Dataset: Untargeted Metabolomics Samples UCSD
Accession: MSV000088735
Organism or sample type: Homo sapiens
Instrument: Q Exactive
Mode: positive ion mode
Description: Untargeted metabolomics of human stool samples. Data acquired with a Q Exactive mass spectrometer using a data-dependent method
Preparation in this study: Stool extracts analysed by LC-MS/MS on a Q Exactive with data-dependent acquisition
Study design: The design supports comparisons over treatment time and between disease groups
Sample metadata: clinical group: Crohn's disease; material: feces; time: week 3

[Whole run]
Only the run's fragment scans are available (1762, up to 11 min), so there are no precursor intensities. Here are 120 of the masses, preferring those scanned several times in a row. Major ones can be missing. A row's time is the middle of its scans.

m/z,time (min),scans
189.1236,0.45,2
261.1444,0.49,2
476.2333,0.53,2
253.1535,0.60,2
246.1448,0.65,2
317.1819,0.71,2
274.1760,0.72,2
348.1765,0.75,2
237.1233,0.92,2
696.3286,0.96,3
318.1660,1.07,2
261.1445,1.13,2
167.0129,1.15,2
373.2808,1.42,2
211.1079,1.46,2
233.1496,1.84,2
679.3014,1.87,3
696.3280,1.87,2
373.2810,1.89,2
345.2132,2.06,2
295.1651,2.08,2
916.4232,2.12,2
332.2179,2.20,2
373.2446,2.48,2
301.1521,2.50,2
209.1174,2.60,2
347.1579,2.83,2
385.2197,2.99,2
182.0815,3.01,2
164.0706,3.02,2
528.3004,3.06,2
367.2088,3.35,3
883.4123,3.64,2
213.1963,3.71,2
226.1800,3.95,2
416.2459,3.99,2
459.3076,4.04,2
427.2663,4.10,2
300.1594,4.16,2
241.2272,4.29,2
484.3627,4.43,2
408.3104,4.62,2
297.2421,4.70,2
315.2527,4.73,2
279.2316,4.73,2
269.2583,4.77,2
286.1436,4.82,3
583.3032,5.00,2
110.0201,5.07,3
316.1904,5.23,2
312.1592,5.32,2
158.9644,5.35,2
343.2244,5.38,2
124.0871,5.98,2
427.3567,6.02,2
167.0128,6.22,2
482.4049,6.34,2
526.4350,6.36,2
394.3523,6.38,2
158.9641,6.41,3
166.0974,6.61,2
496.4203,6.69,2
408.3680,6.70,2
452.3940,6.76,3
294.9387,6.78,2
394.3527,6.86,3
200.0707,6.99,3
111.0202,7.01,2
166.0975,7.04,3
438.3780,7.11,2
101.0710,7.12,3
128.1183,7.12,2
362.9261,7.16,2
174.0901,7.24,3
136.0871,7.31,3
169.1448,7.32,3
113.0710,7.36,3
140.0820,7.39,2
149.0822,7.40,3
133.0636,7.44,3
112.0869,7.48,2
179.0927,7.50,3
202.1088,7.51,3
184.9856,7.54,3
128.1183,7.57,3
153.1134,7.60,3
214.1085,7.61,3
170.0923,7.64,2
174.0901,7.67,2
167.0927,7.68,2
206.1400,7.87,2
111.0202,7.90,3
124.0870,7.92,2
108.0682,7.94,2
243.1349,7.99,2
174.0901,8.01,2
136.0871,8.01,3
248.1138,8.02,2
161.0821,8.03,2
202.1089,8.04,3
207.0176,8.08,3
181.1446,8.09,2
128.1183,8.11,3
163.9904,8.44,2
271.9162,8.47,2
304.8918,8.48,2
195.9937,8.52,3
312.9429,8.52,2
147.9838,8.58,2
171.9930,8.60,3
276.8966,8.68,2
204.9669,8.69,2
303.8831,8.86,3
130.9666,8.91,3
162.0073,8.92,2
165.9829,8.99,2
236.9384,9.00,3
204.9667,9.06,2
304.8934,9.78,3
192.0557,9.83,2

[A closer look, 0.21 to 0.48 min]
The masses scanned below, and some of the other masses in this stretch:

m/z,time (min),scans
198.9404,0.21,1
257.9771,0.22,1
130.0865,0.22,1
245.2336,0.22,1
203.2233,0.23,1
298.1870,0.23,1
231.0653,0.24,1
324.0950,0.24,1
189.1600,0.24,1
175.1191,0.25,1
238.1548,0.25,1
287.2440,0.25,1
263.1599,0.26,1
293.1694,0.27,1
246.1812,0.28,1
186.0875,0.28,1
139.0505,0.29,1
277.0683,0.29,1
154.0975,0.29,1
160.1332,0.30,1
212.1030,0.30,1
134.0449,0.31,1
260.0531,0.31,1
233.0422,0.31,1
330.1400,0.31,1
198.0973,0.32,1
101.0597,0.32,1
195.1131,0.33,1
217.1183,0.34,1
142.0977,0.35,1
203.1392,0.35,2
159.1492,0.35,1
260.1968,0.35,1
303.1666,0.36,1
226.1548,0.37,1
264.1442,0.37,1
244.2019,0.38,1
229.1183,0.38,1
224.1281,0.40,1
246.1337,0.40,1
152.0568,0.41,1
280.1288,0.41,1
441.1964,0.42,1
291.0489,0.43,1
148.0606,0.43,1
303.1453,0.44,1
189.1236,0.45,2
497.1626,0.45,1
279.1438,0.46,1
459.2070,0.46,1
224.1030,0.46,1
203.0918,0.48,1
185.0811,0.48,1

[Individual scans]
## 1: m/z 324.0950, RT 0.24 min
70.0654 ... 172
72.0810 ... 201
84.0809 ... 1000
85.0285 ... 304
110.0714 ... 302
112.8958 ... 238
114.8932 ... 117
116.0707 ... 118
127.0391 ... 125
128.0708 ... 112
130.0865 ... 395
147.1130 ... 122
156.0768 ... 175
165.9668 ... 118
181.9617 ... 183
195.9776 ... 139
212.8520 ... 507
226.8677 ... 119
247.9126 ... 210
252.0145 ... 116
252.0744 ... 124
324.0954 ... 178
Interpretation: Fragments with one fitting formula: 156.0768 C6H10N3O2+, 147.1130 C6H15N2O2+, 130.0865 C6H12NO2+, 128.0708 C6H10NO2+, 127.0391 C6H7O3+, 116.0707 C5H10NO2+, 110.0714 C5H8N3+, 85.0285 C4H5O2+, 84.0809 C5H10N+, 72.0810 C4H10N+, 70.0654 C4H8N+.

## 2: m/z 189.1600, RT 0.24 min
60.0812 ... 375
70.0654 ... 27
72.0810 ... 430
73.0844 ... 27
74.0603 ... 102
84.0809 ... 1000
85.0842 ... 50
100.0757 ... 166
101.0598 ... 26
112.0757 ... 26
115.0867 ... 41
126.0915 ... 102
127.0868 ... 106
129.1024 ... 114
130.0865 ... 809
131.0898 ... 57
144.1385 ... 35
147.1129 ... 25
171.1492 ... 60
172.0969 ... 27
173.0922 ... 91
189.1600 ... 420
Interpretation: Level 3: C9H20N2O2 | [M+H]+ | Nepsilon,nepsilon,nepsilon-trimethyllysine or isomer | C[N+](C)(C)CCCCC(N)C(=O)[O-].
Peaks:
- m/z 60.0812 C3H10N+
- m/z 84.0809 C5H10N+
- m/z 130.0865 C6H12NO2+
- m/z 144.1385 C8H18NO+
- m/z 189.1600 C9H21N2O2+ (precursor)

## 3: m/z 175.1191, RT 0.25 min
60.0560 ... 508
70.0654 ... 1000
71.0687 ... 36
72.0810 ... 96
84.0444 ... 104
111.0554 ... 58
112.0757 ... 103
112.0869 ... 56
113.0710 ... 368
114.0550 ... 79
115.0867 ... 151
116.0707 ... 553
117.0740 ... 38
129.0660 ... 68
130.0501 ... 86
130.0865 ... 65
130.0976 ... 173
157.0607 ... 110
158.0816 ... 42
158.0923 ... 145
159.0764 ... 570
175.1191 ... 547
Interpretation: The ion is C6H15N4O2+. Estimated probability 1.00. Likely class: Carboxylic acids and derivatives. Possibly formed in the source.
Peaks:
- m/z 70.0654 C4H8N+
- m/z 72.0810 C4H10N+
- m/z 84.0444 C4H6NO+
- m/z 111.0554 C5H7N2O+
- m/z 112.0869 C5H10N3+
- m/z 113.0710 C5H9N2O+
- m/z 114.0550 C5H8NO2+
- m/z 115.0867 C5H11N2O+
- m/z 116.0707 C5H10NO2+
- m/z 129.0660 C5H9N2O2+
- m/z 130.0976 C5H12N3O+
- m/z 158.0923 C6H12N3O2+
- m/z 175.1191 C6H15N4O2+ (precursor)

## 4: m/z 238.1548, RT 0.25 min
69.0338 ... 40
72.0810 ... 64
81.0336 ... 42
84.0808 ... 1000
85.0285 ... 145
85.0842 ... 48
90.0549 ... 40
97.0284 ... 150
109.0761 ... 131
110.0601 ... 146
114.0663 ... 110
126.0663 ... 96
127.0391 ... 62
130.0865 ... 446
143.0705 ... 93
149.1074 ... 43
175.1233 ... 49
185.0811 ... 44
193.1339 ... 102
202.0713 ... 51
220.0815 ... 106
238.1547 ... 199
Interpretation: Likely 2-amino-6-(pyridin-2-ylmethylamino)hexanoic acid, NC(CCCCNCc1ccccn1)C(=O)O (C12H19N3O2, [M+H]+). Estimated probability 0.72. Likely class: Carboxylic acids and derivatives.
Possible structures for C12H19N3O2 [M+H]+ (probability):
- 2-amino-6-(pyridin-2-ylmethylamino)hexanoic acid, NC(CCCCNCc1ccccn1)C(=O)O 72%
- not listed 28%
Peaks:
- m/z 69.0338 C4H5O+
- m/z 72.0810 C4H10N+
- m/z 81.0336 C5H5O+
- m/z 84.0808 C5H10N+
- m/z 85.0285 C4H5O2+
- m/z 90.0549 C3H8NO2+
- m/z 97.0284 C5H5O2+
- m/z 109.0761 C6H9N2+
- m/z 110.0601 C6H8NO+
- m/z 114.0663 C4H8N3O+
- m/z 126.0663 C5H8N3O+
- m/z 130.0865 C6H12NO2+
- m/z 149.1074 C9H13N2+
- m/z 175.1233 C11H15N2+
- m/z 193.1339 C11H17N2O+
- m/z 238.1547 C12H20N3O2+ (precursor)

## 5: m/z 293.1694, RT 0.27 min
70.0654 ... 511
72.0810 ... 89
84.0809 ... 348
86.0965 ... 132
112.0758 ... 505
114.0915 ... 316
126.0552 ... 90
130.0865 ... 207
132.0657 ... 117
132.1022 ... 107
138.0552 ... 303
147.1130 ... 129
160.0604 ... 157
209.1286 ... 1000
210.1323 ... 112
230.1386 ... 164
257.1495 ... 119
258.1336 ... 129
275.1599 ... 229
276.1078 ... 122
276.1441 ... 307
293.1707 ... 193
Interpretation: Likely formula C12H24N2O6 ([M+H]+, ion C12H25N2O6+). Estimated probability 0.97.
Peaks:
- m/z 70.0654 C4H8N+
- m/z 72.0810 C4H10N+
- m/z 84.0809 C5H10N+
- m/z 86.0965 C5H12N+
- m/z 112.0758 C6H10NO+
- m/z 114.0915 C6H12NO+
- m/z 126.0552 C6H8NO2+
- m/z 130.0865 C6H12NO2+
- m/z 132.0657 C5H10NO3+
- m/z 132.1022 C6H14NO2+
- m/z 138.0552 C7H8NO2+
- m/z 147.1130 C6H15N2O2+
- m/z 160.0604 C6H10NO4+
- m/z 209.1286 C11H17N2O2+
- m/z 230.1386 C11H20NO4+
- m/z 257.1495 C12H21N2O4+
- m/z 258.1336 C12H20NO5+
- m/z 275.1599 C12H23N2O5+
- m/z 276.1441 C12H22NO6+
- m/z 293.1707 C12H25N2O6+ (precursor)

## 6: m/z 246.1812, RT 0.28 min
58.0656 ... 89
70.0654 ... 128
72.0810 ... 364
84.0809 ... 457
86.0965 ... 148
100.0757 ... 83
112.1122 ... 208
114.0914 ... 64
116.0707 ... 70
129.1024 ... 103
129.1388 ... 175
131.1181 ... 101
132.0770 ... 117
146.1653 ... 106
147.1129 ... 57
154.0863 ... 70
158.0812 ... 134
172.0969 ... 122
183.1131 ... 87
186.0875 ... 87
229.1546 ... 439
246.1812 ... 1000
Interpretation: Likely formula C11H23N3O3 ([M+H]+, ion C11H24N3O3+). Estimated probability 0.98. Likely class: Carboxylic acids and derivatives.
Possible structures for C11H23N3O3 [M+H]+ (probability):
- N8-succinylspermidine, NCCCNCCCCNC(=O)CCC(=O)O 45%
- not listed 55%
Peaks:
- m/z 58.0656 C3H8N+
- m/z 70.0654 C4H8N+
- m/z 72.0810 C4H10N+
- m/z 84.0809 C5H10N+
- m/z 86.0965 C5H12N+
- m/z 100.0757 C5H10NO+
- m/z 112.1122 C7H14N+
- m/z 114.0914 C6H12NO+
- m/z 116.0707 C5H10NO2+
- m/z 129.1024 C6H13N2O+
- m/z 129.1388 C7H17N2+
- m/z 131.1181 C6H15N2O+
- m/z 132.0770 C4H10N3O2+
- m/z 146.1653 C7H20N3+
- m/z 147.1129 C6H15N2O2+
- m/z 154.0863 C8H12NO2+
- m/z 158.0812 C7H12NO3+
- m/z 172.0969 C8H14NO3+
- m/z 183.1131 C9H15N2O2+
- m/z 229.1546 C11H21N2O3+
- m/z 246.1812 C11H24N3O3+ (precursor)

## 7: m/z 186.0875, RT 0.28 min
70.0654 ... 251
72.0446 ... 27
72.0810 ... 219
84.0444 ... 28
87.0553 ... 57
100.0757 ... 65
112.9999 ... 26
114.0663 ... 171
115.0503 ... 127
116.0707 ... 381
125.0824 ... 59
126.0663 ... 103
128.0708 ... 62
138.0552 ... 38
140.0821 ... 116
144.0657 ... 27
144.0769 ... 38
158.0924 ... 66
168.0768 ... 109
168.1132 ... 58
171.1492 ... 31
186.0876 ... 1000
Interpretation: Best ion formula, uncertain: C7H12N3O3+. Estimated probability 0.59.
Peaks:
- m/z 70.0654 C4H8N+
- m/z 72.0446 C3H6NO+
- m/z 72.0810 C4H10N+
- m/z 84.0444 C4H6NO+
- m/z 87.0553 C3H7N2O+
- m/z 100.0757 C5H10NO+
- m/z 114.0663 C4H8N3O+
- m/z 115.0503 C4H7N2O2+
- m/z 116.0707 C5H10NO2+
- m/z 126.0663 C5H8N3O+
- m/z 128.0708 C6H10NO2+
- m/z 140.0821 C6H10N3O+
- m/z 144.0657 C6H10NO3+
- m/z 144.0769 C5H10N3O2+
- m/z 158.0924 C6H12N3O2+
- m/z 168.0768 C7H10N3O2+
- m/z 186.0876 C7H12N3O3+ (precursor)

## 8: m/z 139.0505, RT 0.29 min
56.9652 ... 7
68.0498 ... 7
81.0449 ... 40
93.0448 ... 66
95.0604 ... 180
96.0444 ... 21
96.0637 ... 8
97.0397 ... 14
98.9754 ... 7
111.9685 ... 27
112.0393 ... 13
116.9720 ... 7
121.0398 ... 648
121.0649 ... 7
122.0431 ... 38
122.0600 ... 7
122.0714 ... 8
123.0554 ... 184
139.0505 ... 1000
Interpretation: Level 3: C6H6N2O2 | [M+H]+ | Urocanic acid or isomer | O=C(O)C=Cc1c[nH]cn1. Compound class: Organoheterocyclic compounds > Azoles.
Peaks:
- m/z 93.0448 C5H5N2+
- m/z 95.0604 C5H7N2+
- m/z 97.0397 C4H5N2O+
- m/z 121.0398 C6H5N2O+
- m/z 139.0505 C6H7N2O2+ (precursor)

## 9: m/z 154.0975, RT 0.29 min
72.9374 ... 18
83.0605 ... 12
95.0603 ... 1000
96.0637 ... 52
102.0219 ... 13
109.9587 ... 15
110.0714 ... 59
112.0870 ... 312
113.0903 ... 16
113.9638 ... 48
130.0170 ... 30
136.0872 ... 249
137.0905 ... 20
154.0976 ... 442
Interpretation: The ion is C7H12N3O+. Estimated probability 1.00.
Peaks:
- m/z 95.0603 C5H7N2+
- m/z 110.0714 C5H8N3+
- m/z 112.0870 C5H10N3+
- m/z 136.0872 C7H10N3+
- m/z 154.0976 C7H12N3O+ (precursor)

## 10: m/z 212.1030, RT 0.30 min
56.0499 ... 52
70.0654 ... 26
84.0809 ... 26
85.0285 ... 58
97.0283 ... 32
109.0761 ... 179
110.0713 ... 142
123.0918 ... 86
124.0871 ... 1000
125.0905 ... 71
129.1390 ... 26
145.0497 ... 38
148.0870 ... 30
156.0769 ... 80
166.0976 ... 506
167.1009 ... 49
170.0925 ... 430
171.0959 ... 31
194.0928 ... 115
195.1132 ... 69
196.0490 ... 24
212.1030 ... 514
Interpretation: Likely formula C9H13N3O3 ([M+H]+, ion C9H14N3O3+). Estimated probability 0.98. Likely class: Carboxylic acids and derivatives.
Peaks:
- m/z 56.0499 C3H6N+
- m/z 85.0285 C4H5O2+
- m/z 109.0761 C6H9N2+
- m/z 110.0713 C5H8N3+
- m/z 123.0918 C7H11N2+
- m/z 124.0871 C6H10N3+
- m/z 156.0769 C6H10N3O2+
- m/z 166.0976 C8H12N3O+
- m/z 170.0925 C7H12N3O2+
- m/z 194.0928 C9H12N3O2+
- m/z 212.1030 C9H14N3O3+ (precursor)

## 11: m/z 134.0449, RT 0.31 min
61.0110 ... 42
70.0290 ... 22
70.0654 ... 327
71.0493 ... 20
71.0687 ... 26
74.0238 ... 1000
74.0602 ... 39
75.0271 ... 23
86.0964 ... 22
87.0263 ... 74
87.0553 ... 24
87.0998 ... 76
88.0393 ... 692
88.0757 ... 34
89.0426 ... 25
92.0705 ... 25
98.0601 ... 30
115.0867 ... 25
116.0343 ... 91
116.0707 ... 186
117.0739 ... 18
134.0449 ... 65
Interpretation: C4H7NO4, seen as [M+H]+; assigned to Aspartic acid, NC(CC(=O)O)C(=O)O. Estimated probability 0.95. Likely class: Carboxylic acids and derivatives.
Possible structures for C4H7NO4 [M+H]+ (probability):
- Aspartic acid, NC(CC(=O)O)C(=O)O 95%
- not listed 5%
Peaks:
- m/z 74.0238 C2H4NO2+
- m/z 88.0393 C3H6NO2+
- m/z 116.0343 C4H6NO3+
- m/z 134.0449 C4H8NO4+ (precursor)

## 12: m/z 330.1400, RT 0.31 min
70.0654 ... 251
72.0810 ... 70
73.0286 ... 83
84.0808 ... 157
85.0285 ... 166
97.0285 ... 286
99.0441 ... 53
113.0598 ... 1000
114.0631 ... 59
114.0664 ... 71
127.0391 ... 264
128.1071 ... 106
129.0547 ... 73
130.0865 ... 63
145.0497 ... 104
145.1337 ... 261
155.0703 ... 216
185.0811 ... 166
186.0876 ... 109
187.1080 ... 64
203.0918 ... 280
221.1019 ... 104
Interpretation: Candidate ion formulas, none certain: C11H24NO10+, score 0.20; C12H20N5O6+, score 0.17. Fragments with one fitting formula: 145.1337 C7H17N2O+, 130.0865 C6H12NO2+, 129.0547 C6H9O3+, 128.1071 C7H14NO+, 127.0391 C6H7O3+, 114.0664 C4H8N3O+, 113.0598 C6H9O2+, 99.0441 C5H7O2+, 97.0285 C5H5O2+, 85.0285 C4H5O2+, 84.0808 C5H10N+, 73.0286 C3H5O2+, 72.0810 C4H10N+, 70.0654 C4H8N+.

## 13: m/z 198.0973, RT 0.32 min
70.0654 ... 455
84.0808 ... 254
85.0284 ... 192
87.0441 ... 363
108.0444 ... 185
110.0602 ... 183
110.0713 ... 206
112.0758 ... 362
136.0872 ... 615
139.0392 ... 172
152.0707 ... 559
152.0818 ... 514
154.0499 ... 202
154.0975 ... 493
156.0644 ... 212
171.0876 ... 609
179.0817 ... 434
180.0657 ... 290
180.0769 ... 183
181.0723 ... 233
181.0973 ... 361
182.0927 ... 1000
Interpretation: Best ion formula, uncertain: C6H16NO6+. A better scan would help confirm this.

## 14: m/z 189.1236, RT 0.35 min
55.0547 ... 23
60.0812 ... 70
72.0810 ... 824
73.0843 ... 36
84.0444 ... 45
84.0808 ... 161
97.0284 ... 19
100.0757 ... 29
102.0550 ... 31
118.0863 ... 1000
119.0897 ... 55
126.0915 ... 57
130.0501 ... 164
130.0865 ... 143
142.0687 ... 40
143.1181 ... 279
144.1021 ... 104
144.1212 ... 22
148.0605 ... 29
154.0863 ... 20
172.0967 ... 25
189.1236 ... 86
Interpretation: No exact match. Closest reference: Gly-Val, CC(C)C(NC(=O)CN)C(=O)O ([M+H]+ 175.1077), shifted by +14.0157 (+CH2). So [M+H]+ of C8H16N2O3. Probably one more CH2 (methylated form or homolog); the site is not known. The formula is firmer than the structure.
Peaks:
- m/z 55.0547 C4H7+
- m/z 72.0810 C4H10N+
- m/z 84.0444 C4H6NO+
- m/z 84.0808 C5H10N+
- m/z 118.0863 C5H12NO2+
- m/z 130.0865 C6H12NO2+
- m/z 143.1181 C7H15N2O+
- m/z 144.1021 C7H14NO2+
- m/z 189.1236 C8H17N2O3+ (precursor)

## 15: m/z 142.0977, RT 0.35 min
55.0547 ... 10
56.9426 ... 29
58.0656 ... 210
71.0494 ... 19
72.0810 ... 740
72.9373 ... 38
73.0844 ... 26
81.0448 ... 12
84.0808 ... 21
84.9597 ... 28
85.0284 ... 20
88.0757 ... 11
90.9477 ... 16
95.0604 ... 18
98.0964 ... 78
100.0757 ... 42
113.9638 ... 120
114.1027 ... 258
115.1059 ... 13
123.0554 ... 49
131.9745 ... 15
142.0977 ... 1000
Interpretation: The ion is C6H12N3O+. Estimated probability 0.95.
Possible structures for C6H11N3O [M+H]+ (probability):
- 2-imino-1,5,5-trimethylimidazolidin-4-one, CN1C(=N)NC(=O)C1(C)C 31%
- not listed 69%
Peaks:
- m/z 58.0656 C3H8N+
- m/z 72.0810 C4H10N+
- m/z 100.0757 C5H10NO+
- m/z 114.1027 C5H12N3+
- m/z 142.0977 C6H12N3O+ (precursor)

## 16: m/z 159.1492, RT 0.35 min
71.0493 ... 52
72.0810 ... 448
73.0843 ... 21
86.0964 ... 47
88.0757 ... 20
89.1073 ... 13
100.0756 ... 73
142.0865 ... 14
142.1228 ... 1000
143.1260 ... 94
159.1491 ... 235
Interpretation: Likely formula C8H18N2O ([M+H]+, ion C8H19N2O+). Estimated probability 0.99.
Possible structures for C8H18N2O [M+H]+ (probability):
- CCC=C(O)NCCCCN (in silico) 12%
- not listed 88%
Peaks:
- m/z 71.0493 C4H7O+
- m/z 72.0810 C4H10N+
- m/z 86.0964 C5H12N+
- m/z 100.0756 C5H10NO+
- m/z 142.1228 C8H16NO+
- m/z 159.1491 C8H19N2O+ (precursor)

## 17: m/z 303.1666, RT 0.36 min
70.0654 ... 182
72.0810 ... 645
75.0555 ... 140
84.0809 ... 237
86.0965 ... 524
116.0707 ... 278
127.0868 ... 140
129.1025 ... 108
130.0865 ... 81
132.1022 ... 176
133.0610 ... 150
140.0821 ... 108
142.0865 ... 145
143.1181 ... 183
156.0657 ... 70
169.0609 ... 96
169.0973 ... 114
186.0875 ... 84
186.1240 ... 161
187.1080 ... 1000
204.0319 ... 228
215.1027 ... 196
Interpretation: Likely formula C12H22N4O5 ([M+H]+, ion C12H23N4O5+). Estimated probability 0.93.
Peaks:
- m/z 70.0654 C4H8N+
- m/z 72.0810 C4H10N+
- m/z 75.0555 C2H7N2O+
- m/z 84.0809 C5H10N+
- m/z 86.0965 C5H12N+
- m/z 116.0707 C5H10NO2+
- m/z 127.0868 C6H11N2O+
- m/z 129.1025 C6H13N2O+
- m/z 130.0865 C6H12NO2+
- m/z 132.1022 C6H14NO2+
- m/z 133.0610 C4H9N2O3+
- m/z 140.0821 C6H10N3O+
- m/z 142.0865 C7H12NO2+
- m/z 143.1181 C7H15N2O+
- m/z 156.0657 C7H10NO3+
- m/z 169.0609 C7H9N2O3+
- m/z 169.0973 C8H13N2O2+
- m/z 186.0875 C7H12N3O3+
- m/z 186.1240 C8H16N3O2+
- m/z 187.1080 C8H15N2O3+
- m/z 215.1027 C9H15N2O4+

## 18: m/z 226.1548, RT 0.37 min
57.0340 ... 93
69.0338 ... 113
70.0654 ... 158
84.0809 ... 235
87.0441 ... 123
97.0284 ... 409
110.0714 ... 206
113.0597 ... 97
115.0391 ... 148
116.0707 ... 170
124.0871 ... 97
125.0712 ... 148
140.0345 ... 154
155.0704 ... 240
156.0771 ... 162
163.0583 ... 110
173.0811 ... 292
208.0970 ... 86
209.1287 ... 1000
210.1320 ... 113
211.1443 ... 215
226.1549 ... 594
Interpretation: Best ion formula, uncertain: C11H20N3O2+. Estimated probability 0.80.
Peaks:
- m/z 57.0340 C3H5O+
- m/z 69.0338 C4H5O+
- m/z 70.0654 C4H8N+
- m/z 84.0809 C5H10N+
- m/z 87.0441 C4H7O2+
- m/z 97.0284 C5H5O2+
- m/z 110.0714 C5H8N3+
- m/z 113.0597 C6H9O2+
- m/z 116.0707 C5H10NO2+
- m/z 124.0871 C6H10N3+
- m/z 125.0712 C6H9N2O+
- m/z 156.0771 C6H10N3O2+
- m/z 209.1287 C11H17N2O2+
- m/z 226.1549 C11H20N3O2+ (precursor)

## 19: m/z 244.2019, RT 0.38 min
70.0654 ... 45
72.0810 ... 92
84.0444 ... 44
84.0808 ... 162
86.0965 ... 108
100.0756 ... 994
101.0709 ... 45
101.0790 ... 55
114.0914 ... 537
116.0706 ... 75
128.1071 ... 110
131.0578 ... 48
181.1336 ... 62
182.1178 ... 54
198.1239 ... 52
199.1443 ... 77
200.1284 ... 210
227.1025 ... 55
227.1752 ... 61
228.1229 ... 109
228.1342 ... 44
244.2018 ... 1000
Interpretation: The ion is C12H26N3O2+. Estimated probability 1.00. Likely class: Carboxylic acids and derivatives.
Peaks:
- m/z 70.0654 C4H8N+
- m/z 72.0810 C4H10N+
- m/z 84.0444 C4H6NO+
- m/z 84.0808 C5H10N+
- m/z 86.0965 C5H12N+
- m/z 100.0756 C5H10NO+
- m/z 101.0709 C4H9N2O+
- m/z 114.0914 C6H12NO+
- m/z 116.0706 C5H10NO2+
- m/z 128.1071 C7H14NO+
- m/z 181.1336 C10H17N2O+
- m/z 199.1443 C10H19N2O2+
- m/z 227.1752 C12H23N2O2+
- m/z 244.2018 C12H26N3O2+ (precursor)

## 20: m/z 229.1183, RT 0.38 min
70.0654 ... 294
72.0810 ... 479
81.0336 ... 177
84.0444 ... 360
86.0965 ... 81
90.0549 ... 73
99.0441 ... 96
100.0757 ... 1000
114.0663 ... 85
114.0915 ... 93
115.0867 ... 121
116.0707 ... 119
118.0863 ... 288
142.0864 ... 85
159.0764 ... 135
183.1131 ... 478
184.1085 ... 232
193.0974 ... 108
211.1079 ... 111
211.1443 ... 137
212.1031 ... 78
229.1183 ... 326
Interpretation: The ion is C10H17N2O4+. Estimated probability 1.00. Likely class: Carboxylic acids and derivatives.
Peaks:
- m/z 70.0654 C4H8N+
- m/z 72.0810 C4H10N+
- m/z 81.0336 C5H5O+
- m/z 84.0444 C4H6NO+
- m/z 86.0965 C5H12N+
- m/z 90.0549 C3H8NO2+
- m/z 99.0441 C5H7O2+
- m/z 100.0757 C5H10NO+
- m/z 114.0915 C6H12NO+
- m/z 115.0867 C5H11N2O+
- m/z 116.0707 C5H10NO2+
- m/z 118.0863 C5H12NO2+
- m/z 142.0864 C7H12NO2+
- m/z 159.0764 C6H11N2O3+
- m/z 183.1131 C9H15N2O2+
- m/z 193.0974 C10H13N2O2+
- m/z 211.1079 C10H15N2O3+
- m/z 229.1183 C10H17N2O4+ (precursor)

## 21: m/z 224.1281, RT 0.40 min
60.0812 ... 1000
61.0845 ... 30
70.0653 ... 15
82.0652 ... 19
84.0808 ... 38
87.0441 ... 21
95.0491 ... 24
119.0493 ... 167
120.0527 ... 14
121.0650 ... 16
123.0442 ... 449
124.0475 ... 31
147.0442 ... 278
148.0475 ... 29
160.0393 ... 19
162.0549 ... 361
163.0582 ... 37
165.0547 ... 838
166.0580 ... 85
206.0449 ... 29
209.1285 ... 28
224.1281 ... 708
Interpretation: The ion is C12H18NO3+. Estimated probability 1.00. Likely class: Carboxylic acids and derivatives.
Peaks:
- m/z 60.0812 C3H10N+
- m/z 119.0493 C8H7O+
- m/z 123.0442 C7H7O2+
- m/z 147.0442 C9H7O2+
- m/z 162.0549 C9H8NO2+
- m/z 165.0547 C9H9O3+
- m/z 224.1281 C12H18NO3+ (precursor)

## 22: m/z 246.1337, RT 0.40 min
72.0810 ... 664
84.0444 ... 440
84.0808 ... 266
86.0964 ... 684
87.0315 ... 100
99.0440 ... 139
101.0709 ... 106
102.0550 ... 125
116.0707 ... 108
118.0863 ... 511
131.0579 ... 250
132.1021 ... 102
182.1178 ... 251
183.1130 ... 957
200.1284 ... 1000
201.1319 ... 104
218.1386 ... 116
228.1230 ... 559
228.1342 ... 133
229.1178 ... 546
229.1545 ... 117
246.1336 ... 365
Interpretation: The ion is C11H20NO5+. Estimated probability 0.95. Likely class: Carboxylic acids and derivatives.
Peaks:
- m/z 72.0810 C4H10N+
- m/z 84.0444 C4H6NO+
- m/z 84.0808 C5H10N+
- m/z 86.0964 C5H12N+
- m/z 99.0440 C5H7O2+
- m/z 102.0550 C4H8NO2+
- m/z 116.0707 C5H10NO2+
- m/z 118.0863 C5H12NO2+
- m/z 132.1021 C6H14NO2+
- m/z 182.1178 C10H16NO2+
- m/z 200.1284 C10H18NO3+
- m/z 218.1386 C10H20NO4+
- m/z 228.1230 C11H18NO4+
- m/z 246.1336 C11H20NO5+ (precursor)

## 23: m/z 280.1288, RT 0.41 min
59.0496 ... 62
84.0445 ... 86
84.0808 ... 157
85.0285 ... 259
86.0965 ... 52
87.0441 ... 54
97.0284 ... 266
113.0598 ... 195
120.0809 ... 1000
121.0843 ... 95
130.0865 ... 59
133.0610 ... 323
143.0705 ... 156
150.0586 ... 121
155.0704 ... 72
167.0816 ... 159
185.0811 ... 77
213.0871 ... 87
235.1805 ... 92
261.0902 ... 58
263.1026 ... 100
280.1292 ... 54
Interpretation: Best ion formula, uncertain: C13H18N3O4+. Estimated probability 0.56. Likely class: Carboxylic acids and derivatives.
Possible structures for C13H17N3O4 [M+H]+ (probability):
- Phe-Asn, NC(=O)CC(NC(=O)C(N)Cc1ccccc1)C(=O)O 14%
- not listed 86%
Peaks:
- m/z 59.0496 C3H7O+
- m/z 84.0445 C4H6NO+
- m/z 84.0808 C5H10N+
- m/z 85.0285 C4H5O2+
- m/z 86.0965 C5H12N+
- m/z 87.0441 C4H7O2+
- m/z 97.0284 C5H5O2+
- m/z 113.0598 C6H9O2+
- m/z 120.0809 C8H10N+
- m/z 130.0865 C6H12NO2+
- m/z 133.0610 C4H9N2O3+
- m/z 143.0705 C7H11O3+
- m/z 155.0704 C8H11O3+
- m/z 167.0816 C8H11N2O2+
- m/z 185.0811 C9H13O4+
- m/z 213.0871 C9H13N2O4+
- m/z 263.1026 C13H15N2O4+
- m/z 280.1292 C13H18N3O4+ (precursor)

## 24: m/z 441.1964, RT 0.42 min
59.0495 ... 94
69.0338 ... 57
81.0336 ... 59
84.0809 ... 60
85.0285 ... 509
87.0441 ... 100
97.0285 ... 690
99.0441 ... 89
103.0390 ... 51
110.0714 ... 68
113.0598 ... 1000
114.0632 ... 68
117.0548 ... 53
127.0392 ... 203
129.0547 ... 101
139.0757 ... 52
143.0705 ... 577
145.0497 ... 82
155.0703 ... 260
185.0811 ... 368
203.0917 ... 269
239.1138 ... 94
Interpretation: The ion is C18H33O12+. Estimated probability 0.92.
Peaks:
- m/z 59.0495 C3H7O+
- m/z 69.0338 C4H5O+
- m/z 81.0336 C5H5O+
- m/z 85.0285 C4H5O2+
- m/z 87.0441 C4H7O2+
- m/z 97.0285 C5H5O2+
- m/z 99.0441 C5H7O2+
- m/z 103.0390 C4H7O3+
- m/z 113.0598 C6H9O2+
- m/z 117.0548 C5H9O3+
- m/z 127.0392 C6H7O3+
- m/z 129.0547 C6H9O3+
- m/z 139.0757 C8H11O2+
- m/z 143.0705 C7H11O3+
- m/z 145.0497 C6H9O4+
- m/z 155.0703 C8H11O3+
- m/z 185.0811 C9H13O4+
- m/z 203.0917 C9H15O5+

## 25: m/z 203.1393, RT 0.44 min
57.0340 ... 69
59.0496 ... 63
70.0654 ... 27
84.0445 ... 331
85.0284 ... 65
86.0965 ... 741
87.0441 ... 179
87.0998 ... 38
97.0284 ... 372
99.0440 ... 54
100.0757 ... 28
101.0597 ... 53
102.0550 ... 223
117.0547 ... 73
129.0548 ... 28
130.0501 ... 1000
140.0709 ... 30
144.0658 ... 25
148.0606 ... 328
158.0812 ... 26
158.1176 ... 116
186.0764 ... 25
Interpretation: Likely formula C9H18N2O3 ([M+H]+, ion C9H19N2O3+). Estimated probability 0.73. Likely class: Carboxylic acids and derivatives.
Peaks:
- m/z 57.0340 C3H5O+
- m/z 59.0496 C3H7O+
- m/z 84.0445 C4H6NO+
- m/z 85.0284 C4H5O2+
- m/z 86.0965 C5H12N+
- m/z 87.0441 C4H7O2+
- m/z 97.0284 C5H5O2+
- m/z 99.0440 C5H7O2+
- m/z 101.0597 C5H9O2+
- m/z 102.0550 C4H8NO2+
- m/z 117.0547 C5H9O3+
- m/z 130.0501 C5H8NO3+
- m/z 158.1176 C8H16NO2+

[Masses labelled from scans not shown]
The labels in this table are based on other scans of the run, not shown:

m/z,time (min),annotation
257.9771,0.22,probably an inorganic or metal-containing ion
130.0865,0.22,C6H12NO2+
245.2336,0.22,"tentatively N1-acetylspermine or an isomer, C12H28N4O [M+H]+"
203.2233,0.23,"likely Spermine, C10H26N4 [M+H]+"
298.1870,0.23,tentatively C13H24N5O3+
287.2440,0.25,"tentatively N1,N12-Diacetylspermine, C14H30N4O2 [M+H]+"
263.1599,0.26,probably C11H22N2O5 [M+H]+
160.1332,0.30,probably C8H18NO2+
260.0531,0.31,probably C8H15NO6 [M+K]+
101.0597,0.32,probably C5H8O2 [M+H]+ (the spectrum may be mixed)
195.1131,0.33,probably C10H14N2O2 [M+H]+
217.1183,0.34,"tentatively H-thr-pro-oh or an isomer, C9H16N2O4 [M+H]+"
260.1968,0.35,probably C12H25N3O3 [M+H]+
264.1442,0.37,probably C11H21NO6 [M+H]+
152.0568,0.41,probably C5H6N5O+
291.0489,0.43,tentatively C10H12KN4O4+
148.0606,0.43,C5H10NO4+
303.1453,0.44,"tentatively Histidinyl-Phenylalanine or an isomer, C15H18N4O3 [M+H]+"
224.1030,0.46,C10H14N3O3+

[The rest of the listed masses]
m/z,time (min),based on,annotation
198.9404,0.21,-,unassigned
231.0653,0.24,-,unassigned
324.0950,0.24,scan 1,unassigned
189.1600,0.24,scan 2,"tentatively Nepsilon,nepsilon,nepsilon-trimethyllysine or an isomer, C9H20N2O2 [M+H]+"
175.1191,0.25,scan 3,C6H15N4O2+
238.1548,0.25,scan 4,"likely 2-amino-6-(pyridin-2-ylmethylamino)hexanoic acid, C12H19N3O2 [M+H]+"
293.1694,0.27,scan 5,probably C12H24N2O6 [M+H]+
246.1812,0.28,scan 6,probably C11H23N3O3 [M+H]+
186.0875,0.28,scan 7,tentatively C7H12N3O3+
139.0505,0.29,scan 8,"tentatively Urocanic acid or an isomer, C6H6N2O2 [M+H]+"
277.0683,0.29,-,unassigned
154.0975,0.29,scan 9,C7H12N3O+
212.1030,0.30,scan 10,probably C9H13N3O3 [M+H]+
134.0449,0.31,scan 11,"Aspartic acid, C4H7NO4 [M+H]+"
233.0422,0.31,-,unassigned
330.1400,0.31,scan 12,unassigned
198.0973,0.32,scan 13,tentatively C6H16NO6+
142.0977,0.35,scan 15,C6H12N3O+
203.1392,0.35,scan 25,probably C9H18N2O3 [M+H]+
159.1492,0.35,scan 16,probably C8H18N2O [M+H]+
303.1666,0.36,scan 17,probably C12H22N4O5 [M+H]+
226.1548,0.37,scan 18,tentatively C11H20N3O2+
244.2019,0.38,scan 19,C12H26N3O2+
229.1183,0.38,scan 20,C10H17N2O4+
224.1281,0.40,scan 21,C12H18NO3+
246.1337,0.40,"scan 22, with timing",probably [M+H-H2O]+ of the molecule that gives 264.1442 (C11H21NO6)
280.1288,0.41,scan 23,tentatively C13H18N3O4+
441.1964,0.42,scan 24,C18H33O12+
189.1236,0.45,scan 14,probably C8H16N2O3 [M+H]+
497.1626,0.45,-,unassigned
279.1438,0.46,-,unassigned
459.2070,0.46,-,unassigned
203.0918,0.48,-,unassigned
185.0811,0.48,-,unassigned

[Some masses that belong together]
- At 0.37 min, 2 masses probably come from one molecule, C11H21NO6: 264.1442 [M+H]+ and 246.1337 [M+H-H2O]+.